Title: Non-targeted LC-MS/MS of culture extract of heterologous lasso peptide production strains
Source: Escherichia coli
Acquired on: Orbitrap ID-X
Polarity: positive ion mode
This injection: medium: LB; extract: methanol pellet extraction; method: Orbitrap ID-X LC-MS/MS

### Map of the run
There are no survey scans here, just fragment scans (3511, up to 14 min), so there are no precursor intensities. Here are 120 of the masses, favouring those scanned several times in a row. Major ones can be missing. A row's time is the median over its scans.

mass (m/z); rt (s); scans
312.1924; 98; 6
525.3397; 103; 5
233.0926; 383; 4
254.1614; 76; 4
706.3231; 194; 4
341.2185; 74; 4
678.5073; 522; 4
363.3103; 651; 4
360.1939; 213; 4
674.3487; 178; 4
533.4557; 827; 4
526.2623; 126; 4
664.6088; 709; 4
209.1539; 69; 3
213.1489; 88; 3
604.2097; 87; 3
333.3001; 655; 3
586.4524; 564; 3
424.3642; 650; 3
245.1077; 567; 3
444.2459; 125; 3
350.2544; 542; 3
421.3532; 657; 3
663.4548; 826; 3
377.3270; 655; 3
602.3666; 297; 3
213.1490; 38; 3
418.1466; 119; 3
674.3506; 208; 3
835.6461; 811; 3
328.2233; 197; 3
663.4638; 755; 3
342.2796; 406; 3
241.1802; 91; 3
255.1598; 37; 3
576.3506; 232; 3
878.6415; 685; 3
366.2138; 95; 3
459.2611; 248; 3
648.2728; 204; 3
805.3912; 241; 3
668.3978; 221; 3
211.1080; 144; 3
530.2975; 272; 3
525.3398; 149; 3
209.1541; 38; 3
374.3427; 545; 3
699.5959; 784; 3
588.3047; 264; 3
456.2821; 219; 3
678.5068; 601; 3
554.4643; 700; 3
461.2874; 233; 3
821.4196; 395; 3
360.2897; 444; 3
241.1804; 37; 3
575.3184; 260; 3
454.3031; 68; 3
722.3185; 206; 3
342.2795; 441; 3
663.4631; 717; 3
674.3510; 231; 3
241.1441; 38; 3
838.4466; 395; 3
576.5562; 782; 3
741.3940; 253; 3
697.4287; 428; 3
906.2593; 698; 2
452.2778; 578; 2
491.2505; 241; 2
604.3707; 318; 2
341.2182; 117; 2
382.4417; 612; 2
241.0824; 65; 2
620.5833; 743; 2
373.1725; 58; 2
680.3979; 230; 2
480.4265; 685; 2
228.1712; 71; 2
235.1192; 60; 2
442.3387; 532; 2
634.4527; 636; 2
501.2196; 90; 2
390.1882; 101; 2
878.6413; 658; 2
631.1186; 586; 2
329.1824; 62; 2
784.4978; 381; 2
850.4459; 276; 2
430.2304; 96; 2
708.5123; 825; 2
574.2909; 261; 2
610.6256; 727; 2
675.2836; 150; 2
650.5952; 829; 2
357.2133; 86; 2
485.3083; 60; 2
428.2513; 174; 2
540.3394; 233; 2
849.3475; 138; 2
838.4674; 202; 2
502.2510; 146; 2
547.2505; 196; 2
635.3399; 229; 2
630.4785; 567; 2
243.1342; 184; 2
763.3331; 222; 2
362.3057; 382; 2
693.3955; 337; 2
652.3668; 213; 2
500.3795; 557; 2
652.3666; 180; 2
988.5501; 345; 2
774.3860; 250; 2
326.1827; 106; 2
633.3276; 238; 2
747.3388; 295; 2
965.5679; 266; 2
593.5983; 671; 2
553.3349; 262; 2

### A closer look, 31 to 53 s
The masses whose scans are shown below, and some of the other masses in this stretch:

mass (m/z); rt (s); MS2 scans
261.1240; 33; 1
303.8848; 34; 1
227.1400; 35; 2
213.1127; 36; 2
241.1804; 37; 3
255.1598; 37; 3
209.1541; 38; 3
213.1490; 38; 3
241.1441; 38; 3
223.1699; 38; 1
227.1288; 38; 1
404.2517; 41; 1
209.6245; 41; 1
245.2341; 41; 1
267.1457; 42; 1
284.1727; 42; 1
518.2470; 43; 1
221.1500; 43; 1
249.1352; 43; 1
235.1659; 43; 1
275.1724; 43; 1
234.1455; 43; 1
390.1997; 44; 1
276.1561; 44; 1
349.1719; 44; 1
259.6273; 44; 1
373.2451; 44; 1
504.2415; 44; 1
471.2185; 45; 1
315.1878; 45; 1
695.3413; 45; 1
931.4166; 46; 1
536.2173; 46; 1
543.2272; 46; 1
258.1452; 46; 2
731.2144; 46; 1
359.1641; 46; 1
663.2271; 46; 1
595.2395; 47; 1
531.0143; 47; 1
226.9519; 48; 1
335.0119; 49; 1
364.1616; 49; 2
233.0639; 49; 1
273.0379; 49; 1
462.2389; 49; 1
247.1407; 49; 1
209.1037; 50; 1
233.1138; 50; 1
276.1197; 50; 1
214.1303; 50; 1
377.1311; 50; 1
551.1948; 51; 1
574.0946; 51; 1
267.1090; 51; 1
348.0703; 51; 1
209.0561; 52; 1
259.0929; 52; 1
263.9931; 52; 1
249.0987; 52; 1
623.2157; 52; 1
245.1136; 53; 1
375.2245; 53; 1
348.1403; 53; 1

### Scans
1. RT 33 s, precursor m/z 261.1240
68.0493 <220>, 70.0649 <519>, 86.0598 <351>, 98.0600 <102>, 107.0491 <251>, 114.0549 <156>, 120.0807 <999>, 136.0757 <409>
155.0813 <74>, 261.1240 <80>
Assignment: Ion C14H17N2O3+, likely [M+H]+ of C14H16N2O3; structure open. Class: Carboxylic acids and derivatives.
Peaks:
- m/z 261.1240 C14H17N2O3+ precursor
- m/z 155.0813 C7H11N2O2+
- m/z 136.0757 C8H10NO+
- m/z 120.0807 C8H10N+
- m/z 114.0549 C5H8NO2+
- m/z 107.0491 C7H7O+
- m/z 98.0600 C5H8NO+
- m/z 86.0598 C4H8NO+
- m/z 70.0649 C4H8N+
- m/z 68.0493 C4H6N+

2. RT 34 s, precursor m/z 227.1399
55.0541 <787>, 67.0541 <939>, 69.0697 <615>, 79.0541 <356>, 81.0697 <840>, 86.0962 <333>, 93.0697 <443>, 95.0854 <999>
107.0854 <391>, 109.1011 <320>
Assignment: Ion C11H19N2O3+, likely [M+H]+ of C11H18N2O3; structure open. Class: Carboxylic acids and derivatives.
Structure candidates for C11H18N2O3 [M+H]+, most likely first:
- CC(C)CC1NC(=O)C2C(O)CCN2C1=O 0.14
- none of these 0.86
Peaks:
- m/z 109.1011 C8H13+
- m/z 107.0854 C8H11+
- m/z 95.0854 C7H11+
- m/z 93.0697 C7H9+
- m/z 86.0962 C5H12N+
- m/z 81.0697 C6H9+
- m/z 79.0541 C6H7+
- m/z 69.0697 C5H9+
- m/z 67.0541 C5H7+
- m/z 55.0541 C4H7+

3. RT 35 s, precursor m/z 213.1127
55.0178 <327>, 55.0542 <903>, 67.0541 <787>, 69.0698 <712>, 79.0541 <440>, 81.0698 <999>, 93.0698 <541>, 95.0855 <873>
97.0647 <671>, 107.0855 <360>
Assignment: Composition C11H17O4+; not identified further.
Peaks:
- m/z 107.0855 C8H11+
- m/z 97.0647 C6H9O+
- m/z 95.0855 C7H11+
- m/z 93.0698 C7H9+
- m/z 81.0698 C6H9+
- m/z 79.0541 C6H7+
- m/z 69.0698 C5H9+
- m/z 67.0541 C5H7+
- m/z 55.0542 C4H7+
- m/z 55.0178 C3H3O+

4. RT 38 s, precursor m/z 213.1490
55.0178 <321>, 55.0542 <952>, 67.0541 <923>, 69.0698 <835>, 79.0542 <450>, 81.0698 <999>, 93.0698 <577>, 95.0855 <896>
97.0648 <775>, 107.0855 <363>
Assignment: Composition C12H21O3+; not identified further.
Peaks:
- m/z 107.0855 C8H11+
- m/z 97.0648 C6H9O+
- m/z 95.0855 C7H11+
- m/z 93.0698 C7H9+
- m/z 81.0698 C6H9+
- m/z 79.0542 C6H7+
- m/z 69.0698 C5H9+
- m/z 67.0541 C5H7+
- m/z 55.0542 C4H7+
- m/z 55.0178 C3H3O+

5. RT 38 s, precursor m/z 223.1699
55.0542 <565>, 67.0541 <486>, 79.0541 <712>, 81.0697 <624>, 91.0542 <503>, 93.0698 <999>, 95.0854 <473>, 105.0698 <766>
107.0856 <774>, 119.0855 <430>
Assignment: Composition C14H23O2+; not identified further.
Peaks:
- m/z 119.0855 C9H11+
- m/z 107.0856 C8H11+
- m/z 105.0698 C8H9+
- m/z 95.0854 C7H11+
- m/z 93.0698 C7H9+
- m/z 91.0542 C7H7+
- m/z 81.0697 C6H9+
- m/z 79.0541 C6H7+
- m/z 67.0541 C5H7+
- m/z 55.0542 C4H7+

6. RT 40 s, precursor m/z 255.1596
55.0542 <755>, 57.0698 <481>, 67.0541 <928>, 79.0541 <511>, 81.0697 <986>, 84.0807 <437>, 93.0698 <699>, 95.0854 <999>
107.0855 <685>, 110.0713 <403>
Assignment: Fragments with one fitting formula: 110.0713 C5H8N3+, 107.0855 C8H11+, 95.0854 C7H11+, 93.0698 C7H9+, 84.0807 C5H10N+, 81.0697 C6H9+, 79.0541 C6H7+, 67.0541 C5H7+, 57.0698 C4H9+, 55.0542 C4H7+. Often a marker: 110.0713 (histidine immonium), 84.0807 (lysine or pipecolate immonium); isomers are possible.

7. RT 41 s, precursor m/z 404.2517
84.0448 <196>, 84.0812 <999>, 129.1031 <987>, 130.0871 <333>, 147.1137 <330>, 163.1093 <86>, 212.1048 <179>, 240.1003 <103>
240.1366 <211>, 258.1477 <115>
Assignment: Ion C17H34N5O6+, likely [M+H]+ of C17H33N5O6; structure open.
Peaks:
- m/z 240.1366 C14H16N4+•
- m/z 130.0871 C6H12NO2+
- m/z 129.1031 C6H13N2O+
- m/z 84.0812 C5H10N+
- m/z 84.0448 C4H6NO+

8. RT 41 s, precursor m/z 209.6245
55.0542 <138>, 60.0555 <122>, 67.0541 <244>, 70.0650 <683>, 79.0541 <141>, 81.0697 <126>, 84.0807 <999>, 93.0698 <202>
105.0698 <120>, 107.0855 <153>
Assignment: No confident match or formula.

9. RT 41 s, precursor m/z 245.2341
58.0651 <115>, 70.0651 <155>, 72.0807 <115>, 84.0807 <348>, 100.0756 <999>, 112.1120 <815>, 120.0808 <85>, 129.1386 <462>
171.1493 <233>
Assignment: Neutral formula C12H28N4O ([M+H]+); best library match N1-acetylspermine, SMILES C(N)CCNCCCCNCCCNC(C)=O.
Peaks:
- m/z 171.1493 C9H19N2O+ (*CCCCNCCCNC(C)=O)
- m/z 129.1386 C7H17N2+ (*CCCCNCCCN)
- m/z 112.1120 C7H14N+
- m/z 100.0756 C5H10NO+ (*CCCNC(C)=O)
- m/z 84.0807 C5H10N+
- m/z 72.0807 C4H10N+
- m/z 58.0651 C3H8N+

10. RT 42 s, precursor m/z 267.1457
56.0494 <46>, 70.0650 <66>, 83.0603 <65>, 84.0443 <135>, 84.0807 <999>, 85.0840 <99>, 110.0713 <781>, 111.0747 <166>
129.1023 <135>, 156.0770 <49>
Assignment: Ion C12H19N4O3+, likely [M+H]+ of C12H18N4O3; structure open.
Structure candidates for C12H18N4O3 [M+H]+, most likely first:
- O=C(O)C(Cc1cnc[nH]1)NC(=O)C1CCCCN1 (in silico) 0.19
- none of these 0.81
Peaks:
- m/z 156.0770 C6H10N3O2+
- m/z 129.1023 C6H13N2O+
- m/z 110.0713 C5H8N3+
- m/z 84.0807 C5H10N+
- m/z 84.0443 C4H6NO+
- m/z 83.0603 C4H7N2+
- m/z 70.0650 C4H8N+
- m/z 56.0494 C3H6N+

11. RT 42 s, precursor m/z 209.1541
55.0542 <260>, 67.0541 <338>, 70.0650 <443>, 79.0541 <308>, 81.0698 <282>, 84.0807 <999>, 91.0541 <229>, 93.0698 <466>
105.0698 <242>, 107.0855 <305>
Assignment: Fragments with one fitting formula: 107.0855 C8H11+, 105.0698 C8H9+, 93.0698 C7H9+, 91.0541 C7H7+, 81.0698 C6H9+, 79.0541 C6H7+, 67.0541 C5H7+, 55.0542 C4H7+. Often a marker: 91.0541 (benzyl or tropylium); isomers are possible.

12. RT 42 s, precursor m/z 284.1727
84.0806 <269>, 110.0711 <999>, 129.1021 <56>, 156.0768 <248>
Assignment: [M+H]+ of C12H21N5O3; a weak lead is Histidinyl-Lysine, NCCCCC(NC(=O)C(N)Cc1c[nH]cn1)C(=O)O or something close to it.
Structure candidates for C12H21N5O3 [M+H]+, most likely first:
- Histidinyl-Lysine, NCCCCC(NC(=O)C(N)Cc1c[nH]cn1)C(=O)O 0.33
- lysylhistidine, NCCCCC(N)C(=O)NC(Cc1cnc[nH]1)C(=O)O 0.14
- none of these 0.53
Peaks:
- m/z 156.0768 C6H10N3O2+
- m/z 129.1021 C6H13N2O+
- m/z 110.0711 C5H8N3+
- m/z 84.0806 C5H10N+

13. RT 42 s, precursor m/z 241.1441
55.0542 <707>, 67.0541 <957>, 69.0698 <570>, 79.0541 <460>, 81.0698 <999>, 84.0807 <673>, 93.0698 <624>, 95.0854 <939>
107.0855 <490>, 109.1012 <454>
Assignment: Precursor loses C5H8O4 to 109.1012, C6H10O4 to 95.0854. Fragments with one fitting formula: 109.1012 C8H13+, 107.0855 C8H11+, 95.0854 C7H11+, 93.0698 C7H9+, 84.0807 C5H10N+, 81.0698 C6H9+, 79.0541 C6H7+, 69.0698 C5H9+, 67.0541 C5H7+, 55.0542 C4H7+. Often a marker: 84.0807 (lysine or pipecolate immonium); isomers are possible.

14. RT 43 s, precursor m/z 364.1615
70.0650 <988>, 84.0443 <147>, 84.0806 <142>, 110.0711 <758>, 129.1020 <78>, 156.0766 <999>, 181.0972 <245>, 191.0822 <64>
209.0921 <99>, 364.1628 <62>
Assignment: Ion C16H22N5O5+, likely [M+H]+ of C16H21N5O5; structure open. Class: Polypeptides.
Structure candidates, most likely first:
- O=C1CCC(C(=O)N2CCCC2C(=O)NC(Cc2cnc[nH]2)C(=O)O)N1 as [M+H]+ (in silico) 0.17
- NC(CCC(=O)O)C(=O)N1CCCC1C(=O)NC(Cc1cnc[nH]1)C(=O)O as [M+H-H2O]+ 0.08
- O=C1CCC(C(=O)NC(CC2C=NC=N2)C(=O)N2CCCC2C(=O)O)N1 as [M+H]+ 0.03
- none of these 0.72
Peaks:
- m/z 364.1628 C16H22N5O5+ precursor
- m/z 209.0921 C10H13N2O3+
- m/z 191.0822 C10H11N2O2+
- m/z 181.0972 C9H13N2O2+
- m/z 156.0766 C6H10N3O2+
- m/z 129.1020 C6H13N2O+
- m/z 110.0711 C5H8N3+
- m/z 84.0806 C5H10N+
- m/z 84.0443 C4H6NO+
- m/z 70.0650 C4H8N+

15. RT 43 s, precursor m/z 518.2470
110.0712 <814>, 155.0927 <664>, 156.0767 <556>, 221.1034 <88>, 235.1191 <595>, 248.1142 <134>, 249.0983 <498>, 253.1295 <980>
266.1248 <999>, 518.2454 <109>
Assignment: Ion C22H32N9O6+, likely [M+H]+ of C22H31N9O6; structure open. Class: Carboxylic acids and derivatives.
Structure candidates for C22H31N9O6 [M+H]+, most likely first:
- NC(=O)CCC(NC(=O)C(N)Cc1cnc[nH]1)C(=O)N1CCCC1C(=O)NC(Cc1cnc[nH]1)C(=O)O (in silico) 0.21
- none of these 0.79
Peaks:
- m/z 518.2454 C22H32N9O6+ precursor
- m/z 266.1248 C11H16N5O3+
- m/z 253.1295 C11H17N4O3+
- m/z 249.0983 C11H13N4O3+
- m/z 248.1142 C11H14N5O2+
- m/z 235.1191 C11H15N4O2+
- m/z 221.1034 C10H13N4O2+
- m/z 156.0767 C6H10N3O2+
- m/z 155.0927 C6H11N4O+
- m/z 110.0712 C5H8N3+

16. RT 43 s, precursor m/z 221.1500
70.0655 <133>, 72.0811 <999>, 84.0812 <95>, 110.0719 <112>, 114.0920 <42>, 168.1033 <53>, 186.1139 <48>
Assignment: Ion C9H21N2O4+, likely [M+H]+ of C9H20N2O4; structure open.
Structure candidates for C9H20N2O4 [M+H]+, most likely first:
- NCCCCNCC(=O)C(O)C(O)CO (in silico) 0.18
- 2-(4-aminobutylamino)oxane-3,4,5-triol, NCCCCNC1OCC(O)C(O)C1O 0.07
- none of these 0.75
Peaks:
- m/z 114.0920 C6H12NO+
- m/z 84.0812 C5H10N+
- m/z 72.0811 C4H10N+
- m/z 70.0655 C4H8N+

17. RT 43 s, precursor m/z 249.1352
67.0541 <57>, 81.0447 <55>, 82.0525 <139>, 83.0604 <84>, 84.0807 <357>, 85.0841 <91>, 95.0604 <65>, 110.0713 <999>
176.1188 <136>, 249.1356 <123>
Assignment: Composition C12H17N4O2+; not identified further.
Peaks:
- m/z 249.1356 C12H17N4O2+ precursor
- m/z 176.1188 C10H14N3+
- m/z 110.0713 C5H8N3+
- m/z 95.0604 C5H7N2+
- m/z 84.0807 C5H10N+
- m/z 83.0604 C4H7N2+
- m/z 81.0447 C4H5N2+
- m/z 67.0541 C5H7+

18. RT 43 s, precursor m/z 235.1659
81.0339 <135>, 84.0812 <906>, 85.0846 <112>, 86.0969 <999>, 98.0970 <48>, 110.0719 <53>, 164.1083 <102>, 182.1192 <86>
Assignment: Ion C10H23N2O4+, likely [M+H]+ of C10H22N2O4; structure open.
Structure candidates for C10H22N2O4 [M+H]+, most likely first:
- 1-(5-aminopentylamino)-3,4,5-trihydroxypentan-2-one, NCCCCCNCC(=O)C(O)C(O)CO 0.39
- NCCCCCNCC1OC(O)C(O)C1O (in silico) 0.03
- none of these 0.58
Peaks:
- m/z 98.0970 C6H12N+
- m/z 86.0969 C5H12N+
- m/z 84.0812 C5H10N+
- m/z 81.0339 C5H5O+

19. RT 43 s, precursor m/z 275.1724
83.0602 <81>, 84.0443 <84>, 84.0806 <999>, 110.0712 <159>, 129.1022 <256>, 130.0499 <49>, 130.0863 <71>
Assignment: [M+H]+ of C11H22N4O4; a weak lead is Lys-Gln, NCCCCC(N)C(=O)NC(CCC(N)=O)C(=O)O or something close to it. Class: Carboxylic acids and derivatives.
Peaks:
- m/z 130.0863 C6H12NO2+
- m/z 130.0499 C5H8NO3+
- m/z 129.1022 C6H13N2O+
- m/z 110.0712 C5H8N3+
- m/z 84.0806 C5H10N+
- m/z 84.0443 C4H6NO+
- m/z 83.0602 C4H7N2+

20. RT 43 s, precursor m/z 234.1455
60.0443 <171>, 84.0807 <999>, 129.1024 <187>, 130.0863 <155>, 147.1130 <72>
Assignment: Likely Seryl-lysine, NCCCCC(NC(=O)C(N)CO)C(=O)O or a close isomer (C9H19N3O4, [M+H]+).
Peaks:
- m/z 147.1130 C6H15N2O2+
- m/z 130.0863 C6H12NO2+
- m/z 129.1024 C6H13N2O+
- m/z 84.0807 C5H10N+
- m/z 60.0443 C2H6NO+

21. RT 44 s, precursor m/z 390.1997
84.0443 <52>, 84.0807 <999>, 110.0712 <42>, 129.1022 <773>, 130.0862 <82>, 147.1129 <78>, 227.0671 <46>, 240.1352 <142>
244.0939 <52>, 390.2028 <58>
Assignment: [M+H]+ of C15H27N5O7; a weak lead is Lys-Asn-Glu, NCCCCC(N)C(=O)NC(CC(N)=O)C(=O)NC(CCC(=O)O)C(=O)O or something close to it.
Peaks:
- m/z 390.2028 C15H28N5O7+ precursor
- m/z 227.0671 C9H11N2O5+
- m/z 147.1129 C6H15N2O2+
- m/z 130.0862 C6H12NO2+
- m/z 129.1022 C6H13N2O+
- m/z 110.0712 C5H8N3+
- m/z 84.0807 C5H10N+
- m/z 84.0443 C4H6NO+

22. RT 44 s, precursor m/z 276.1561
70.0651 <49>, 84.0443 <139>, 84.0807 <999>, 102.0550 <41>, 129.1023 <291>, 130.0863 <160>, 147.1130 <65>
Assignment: [M+H]+ of C11H21N3O5; a weak lead is lysylglutamic acid, NCCCCC(N)C(=O)NC(CCC(=O)O)C(=O)O or something close to it. Class: Carboxylic acids and derivatives.
Peaks:
- m/z 147.1130 C6H15N2O2+
- m/z 130.0863 C6H12NO2+
- m/z 129.1023 C6H13N2O+
- m/z 102.0550 C4H8NO2+
- m/z 84.0807 C5H10N+
- m/z 84.0443 C4H6NO+
- m/z 70.0651 C4H8N+

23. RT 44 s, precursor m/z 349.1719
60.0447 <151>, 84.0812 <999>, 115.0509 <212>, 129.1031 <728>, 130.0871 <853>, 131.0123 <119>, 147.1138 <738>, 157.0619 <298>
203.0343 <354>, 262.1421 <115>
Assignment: Fragments with one fitting formula: 84.0812 C5H10N+, 60.0447 C2H6NO+. Often a marker: 84.0812 (lysine or pipecolate immonium); isomers are possible.

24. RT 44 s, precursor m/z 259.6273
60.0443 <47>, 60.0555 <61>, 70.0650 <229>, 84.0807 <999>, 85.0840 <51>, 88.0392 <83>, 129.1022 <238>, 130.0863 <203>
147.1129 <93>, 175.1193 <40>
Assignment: Unassigned.

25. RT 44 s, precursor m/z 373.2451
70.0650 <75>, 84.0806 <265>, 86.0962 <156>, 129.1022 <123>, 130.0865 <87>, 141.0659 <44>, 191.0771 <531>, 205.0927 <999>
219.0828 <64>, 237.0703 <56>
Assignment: Ranked ion formulas (unconfirmed): C17H33N4O5+, score 0.65. If right, neutral C17H32N4O5, [M+H]+. Assuming C17H33N4O5+: assigned product ions: 205.0927 C6H13N4O4+, 191.0771 C5H11N4O4+, 141.0659 C6H9N2O2+, 130.0865 C6H12NO2+, 129.1022 C6H13N2O+, 86.0962 C5H12N+, 84.0806 C5H10N+, 70.0650 C4H8N+.

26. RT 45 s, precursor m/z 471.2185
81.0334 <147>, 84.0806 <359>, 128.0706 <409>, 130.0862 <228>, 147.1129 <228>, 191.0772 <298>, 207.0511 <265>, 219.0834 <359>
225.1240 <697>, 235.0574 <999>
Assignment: Ion formula probably C18H35N2O12+. The call may need more than this one scan.
Peaks:
- m/z 225.1240 C11H17N2O3+
- m/z 147.1129 C6H15N2O2+
- m/z 130.0862 C6H12NO2+
- m/z 128.0706 C6H10NO2+
- m/z 84.0806 C5H10N+
- m/z 81.0334 C5H5O+

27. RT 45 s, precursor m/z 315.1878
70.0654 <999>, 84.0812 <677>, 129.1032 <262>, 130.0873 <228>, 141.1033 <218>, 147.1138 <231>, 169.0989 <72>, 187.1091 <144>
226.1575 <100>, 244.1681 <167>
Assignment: Fragments with one fitting formula: 84.0812 C5H10N+, 70.0654 C4H8N+. Often a marker: 84.0812 (lysine or pipecolate immonium), 70.0654 (proline immonium); isomers are possible.

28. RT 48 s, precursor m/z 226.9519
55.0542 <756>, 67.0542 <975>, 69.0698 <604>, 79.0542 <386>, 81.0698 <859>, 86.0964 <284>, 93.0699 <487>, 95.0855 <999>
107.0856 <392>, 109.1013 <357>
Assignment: No confident match or formula.

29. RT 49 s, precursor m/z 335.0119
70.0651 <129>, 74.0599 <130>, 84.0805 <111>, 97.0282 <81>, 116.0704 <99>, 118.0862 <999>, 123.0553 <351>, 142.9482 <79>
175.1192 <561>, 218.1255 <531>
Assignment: Fragments with one fitting formula: 123.0553 C6H7N2O+, 118.0862 C5H12NO2+, 116.0704 C5H10NO2+, 97.0282 C5H5O2+, 84.0805 C5H10N+, 74.0599 C3H8NO+, 70.0651 C4H8N+.

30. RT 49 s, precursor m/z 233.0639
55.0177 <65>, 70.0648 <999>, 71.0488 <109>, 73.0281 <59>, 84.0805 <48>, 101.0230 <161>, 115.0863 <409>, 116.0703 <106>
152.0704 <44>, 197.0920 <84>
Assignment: Fragments with one fitting formula: 101.0230 C4H5O3+, 73.0281 C3H5O2+, 71.0488 C4H7O+, 70.0648 C4H8N+, 55.0177 C3H3O+. Often a marker: 70.0648 (proline immonium); isomers are possible.

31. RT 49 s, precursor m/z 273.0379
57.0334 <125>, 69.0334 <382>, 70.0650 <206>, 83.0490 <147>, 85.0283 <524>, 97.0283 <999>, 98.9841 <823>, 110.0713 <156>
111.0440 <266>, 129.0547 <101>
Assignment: Fragments with one fitting formula: 129.0547 C6H9O3+, 111.0440 C6H7O2+, 110.0713 C5H8N3+, 97.0283 C5H5O2+, 85.0283 C4H5O2+, 83.0490 C5H7O+, 70.0650 C4H8N+, 69.0334 C4H5O+, 57.0334 C3H5O+. Often a marker: 110.0713 (histidine immonium), 70.0650 (proline immonium); isomers are possible.

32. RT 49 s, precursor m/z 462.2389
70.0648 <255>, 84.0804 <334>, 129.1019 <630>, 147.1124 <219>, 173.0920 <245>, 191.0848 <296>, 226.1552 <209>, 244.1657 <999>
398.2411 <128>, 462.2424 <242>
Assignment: Ion C19H36N5O6S+, likely [M+H]+ of C19H35N5O6S; structure open.
Structure candidates for C19H35N5O6S [M+H]+, most likely first:
- CC(NC(=O)C(N)CCS(C)=O)C(=O)N1CCCC1C(=O)NC(CCCCN)C(=O)O (in silico) 0.11
- none of these 0.89
Peaks:
- m/z 462.2424 C19H36N5O6S+ precursor
- m/z 398.2411 C18H32N5O5+
- m/z 244.1657 C11H22N3O3+
- m/z 226.1552 C11H20N3O2+
- m/z 173.0920 C7H13N2O3+
- m/z 147.1124 C6H15N2O2+
- m/z 129.1019 C6H13N2O+
- m/z 84.0804 C5H10N+
- m/z 70.0648 C4H8N+

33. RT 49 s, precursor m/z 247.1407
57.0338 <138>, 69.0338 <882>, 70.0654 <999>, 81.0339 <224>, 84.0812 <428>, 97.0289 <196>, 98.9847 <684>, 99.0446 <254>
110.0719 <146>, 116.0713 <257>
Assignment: Ion formula probably C9H19N4O4+. The call may need more than this one scan.
Peaks:
- m/z 116.0713 C5H10NO2+
- m/z 110.0719 C5H8N3+
- m/z 99.0446 C5H7O2+
- m/z 97.0289 C5H5O2+
- m/z 84.0812 C5H10N+
- m/z 81.0339 C5H5O+
- m/z 70.0654 C4H8N+
- m/z 69.0338 C4H5O+
- m/z 57.0338 C3H5O+

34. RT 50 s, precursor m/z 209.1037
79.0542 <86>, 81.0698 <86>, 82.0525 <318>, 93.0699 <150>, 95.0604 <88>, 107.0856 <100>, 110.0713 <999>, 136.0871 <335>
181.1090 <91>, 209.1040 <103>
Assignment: Composition C9H13N4O2+; not identified further.
Peaks:
- m/z 209.1040 C9H13N4O2+ precursor
- m/z 181.1090 C8H13N4O+
- m/z 136.0871 C7H10N3+
- m/z 110.0713 C5H8N3+
- m/z 95.0604 C5H7N2+
- m/z 93.0699 C7H9+
- m/z 81.0698 C6H9+
- m/z 79.0542 C6H7+

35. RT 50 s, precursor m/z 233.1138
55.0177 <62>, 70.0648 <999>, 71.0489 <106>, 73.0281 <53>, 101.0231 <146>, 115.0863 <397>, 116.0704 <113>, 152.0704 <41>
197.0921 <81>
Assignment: Tentatively N2-Succinyl-ornithine, NCCCC(NC(=O)CCC(=O)O)C(=O)O (C9H16N2O5, [M+H]+).
Structure candidates for C9H16N2O5 [M+H]+, most likely first:
- N2-Succinyl-ornithine, NCCCC(NC(=O)CCC(=O)O)C(=O)O 0.67
- none of these 0.33
Peaks:
- m/z 197.0921 C9H13N2O3+
- m/z 152.0704 C8H10NO2+
- m/z 116.0704 C5H10NO2+
- m/z 115.0863 C5H11N2O+
- m/z 101.0231 C4H5O3+
- m/z 73.0281 C3H5O2+
- m/z 71.0489 C4H7O+
- m/z 70.0648 C4H8N+
- m/z 55.0177 C3H3O+

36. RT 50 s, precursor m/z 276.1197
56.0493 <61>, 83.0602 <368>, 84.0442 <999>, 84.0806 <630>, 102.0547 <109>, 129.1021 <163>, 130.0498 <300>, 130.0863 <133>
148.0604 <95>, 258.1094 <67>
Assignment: Ion C10H18N3O6+, likely [M+H]+ of C10H17N3O6; structure open.
Structure candidates for C10H17N3O6 [M+H]+, most likely first:
- Gln-Glu, NC(=O)CCC(N)C(=O)NC(CCC(=O)O)C(=O)O 0.10
- none of these 0.90
Peaks:
- m/z 258.1094 C10H16N3O5+
- m/z 148.0604 C5H10NO4+
- m/z 130.0863 C6H12NO2+
- m/z 130.0498 C5H8NO3+
- m/z 129.1021 C6H13N2O+
- m/z 102.0547 C4H8NO2+
- m/z 84.0806 C5H10N+
- m/z 84.0442 C4H6NO+
- m/z 83.0602 C4H7N2+
- m/z 56.0493 C3H6N+

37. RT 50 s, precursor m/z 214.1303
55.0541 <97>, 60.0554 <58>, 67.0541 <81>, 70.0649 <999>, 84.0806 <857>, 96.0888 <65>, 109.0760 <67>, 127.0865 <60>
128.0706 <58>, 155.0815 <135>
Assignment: Ion C8H16N5O2+, likely [M+H]+ of C8H15N5O2; structure open. Class: Carboxylic acids and derivatives.
Peaks:
- m/z 155.0815 C7H11N2O2+
- m/z 128.0706 C6H10NO2+
- m/z 127.0865 C6H11N2O+
- m/z 109.0760 C6H9N2+
- m/z 84.0806 C5H10N+
- m/z 70.0649 C4H8N+
- m/z 67.0541 C5H7+
- m/z 55.0541 C4H7+

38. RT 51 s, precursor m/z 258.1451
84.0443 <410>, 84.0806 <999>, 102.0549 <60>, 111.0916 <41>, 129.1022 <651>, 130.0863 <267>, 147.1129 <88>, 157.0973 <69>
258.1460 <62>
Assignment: Elutes with scan 22, and the two masses fit one molecule, C11H21N3O5, as [M+H]+ there and [M+H-H2O]+ here. That would make the ion C11H20N3O4+.
Peaks:
- m/z 258.1460 C11H20N3O4+ precursor
- m/z 147.1129 C6H15N2O2+
- m/z 130.0863 C6H12NO2+
- m/z 129.1022 C6H13N2O+
- m/z 111.0916 C6H11N2+
- m/z 102.0549 C4H8NO2+
- m/z 84.0806 C5H10N+
- m/z 84.0443 C4H6NO+

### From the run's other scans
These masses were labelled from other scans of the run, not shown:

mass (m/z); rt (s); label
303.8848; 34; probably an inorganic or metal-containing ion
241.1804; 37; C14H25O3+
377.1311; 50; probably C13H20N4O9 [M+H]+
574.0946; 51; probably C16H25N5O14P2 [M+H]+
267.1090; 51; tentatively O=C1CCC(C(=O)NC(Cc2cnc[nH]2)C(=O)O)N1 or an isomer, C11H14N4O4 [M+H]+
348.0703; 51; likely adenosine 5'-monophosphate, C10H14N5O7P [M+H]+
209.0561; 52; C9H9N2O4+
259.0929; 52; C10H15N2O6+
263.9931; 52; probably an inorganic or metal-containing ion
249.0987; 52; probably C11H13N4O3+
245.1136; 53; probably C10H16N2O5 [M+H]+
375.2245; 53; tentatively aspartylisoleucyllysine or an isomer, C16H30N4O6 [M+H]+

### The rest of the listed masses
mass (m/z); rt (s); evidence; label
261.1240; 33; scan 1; probably C14H16N2O3 [M+H]+
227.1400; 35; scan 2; probably C11H18N2O3 [M+H]+
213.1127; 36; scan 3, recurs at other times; C11H17O4+ (perhaps background, or a peak's tail)
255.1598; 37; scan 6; unknown
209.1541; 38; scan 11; unknown
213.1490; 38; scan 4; C12H21O3+
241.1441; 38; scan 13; unknown
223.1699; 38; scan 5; C14H23O2+
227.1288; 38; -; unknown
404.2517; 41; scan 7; probably C17H33N5O6 [M+H]+
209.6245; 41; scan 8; unknown
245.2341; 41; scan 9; putatively N1-acetylspermine, C12H28N4O [M+H]+
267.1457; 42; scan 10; probably C12H18N4O3 [M+H]+
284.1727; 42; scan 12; tentatively Histidinyl-Lysine or an isomer, C12H21N5O3 [M+H]+
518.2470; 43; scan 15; probably C22H31N9O6 [M+H]+
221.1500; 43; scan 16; probably C9H20N2O4 [M+H]+
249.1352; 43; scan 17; C12H17N4O2+
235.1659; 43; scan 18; probably C10H22N2O4 [M+H]+
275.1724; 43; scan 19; tentatively Lys-Gln or an isomer, C11H22N4O4 [M+H]+
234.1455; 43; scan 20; likely Seryl-lysine or an isomer, C9H19N3O4 [M+H]+
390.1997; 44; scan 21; tentatively Lys-Asn-Glu or an isomer, C15H27N5O7 [M+H]+
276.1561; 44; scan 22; tentatively lysylglutamic acid or an isomer, C11H21N3O5 [M+H]+
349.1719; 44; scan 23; unknown
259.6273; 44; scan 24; unknown
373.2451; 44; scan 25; unknown
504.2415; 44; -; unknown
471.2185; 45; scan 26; tentatively C18H35N2O12+
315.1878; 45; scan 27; unknown
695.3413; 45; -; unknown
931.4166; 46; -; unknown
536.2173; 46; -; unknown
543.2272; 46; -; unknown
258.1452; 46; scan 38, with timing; probably [M+H-H2O]+ of the molecule that gives 276.1561 (tentatively lysylglutamic acid or an isomer)
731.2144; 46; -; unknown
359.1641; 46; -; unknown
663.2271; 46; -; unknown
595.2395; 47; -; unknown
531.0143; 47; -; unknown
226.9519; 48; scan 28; unknown
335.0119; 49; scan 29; unknown
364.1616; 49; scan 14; probably C16H21N5O5 [M+H]+
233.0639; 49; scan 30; unknown
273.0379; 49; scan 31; unknown
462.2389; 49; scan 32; probably C19H35N5O6S [M+H]+
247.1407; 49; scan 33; tentatively C9H19N4O4+
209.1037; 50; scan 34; C9H13N4O2+
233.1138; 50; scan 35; tentatively N2-Succinyl-ornithine, C9H16N2O5 [M+H]+
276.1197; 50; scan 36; probably C10H17N3O6 [M+H]+
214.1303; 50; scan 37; probably C8H15N5O2 [M+H]+
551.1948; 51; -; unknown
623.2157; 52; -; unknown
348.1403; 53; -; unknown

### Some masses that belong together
- At 44 s, 2 masses probably come from one molecule, tentatively lysylglutamic acid or an isomer (C11H21N3O5): 276.1561 [M+H]+ and 258.1452 [M+H-H2O]+.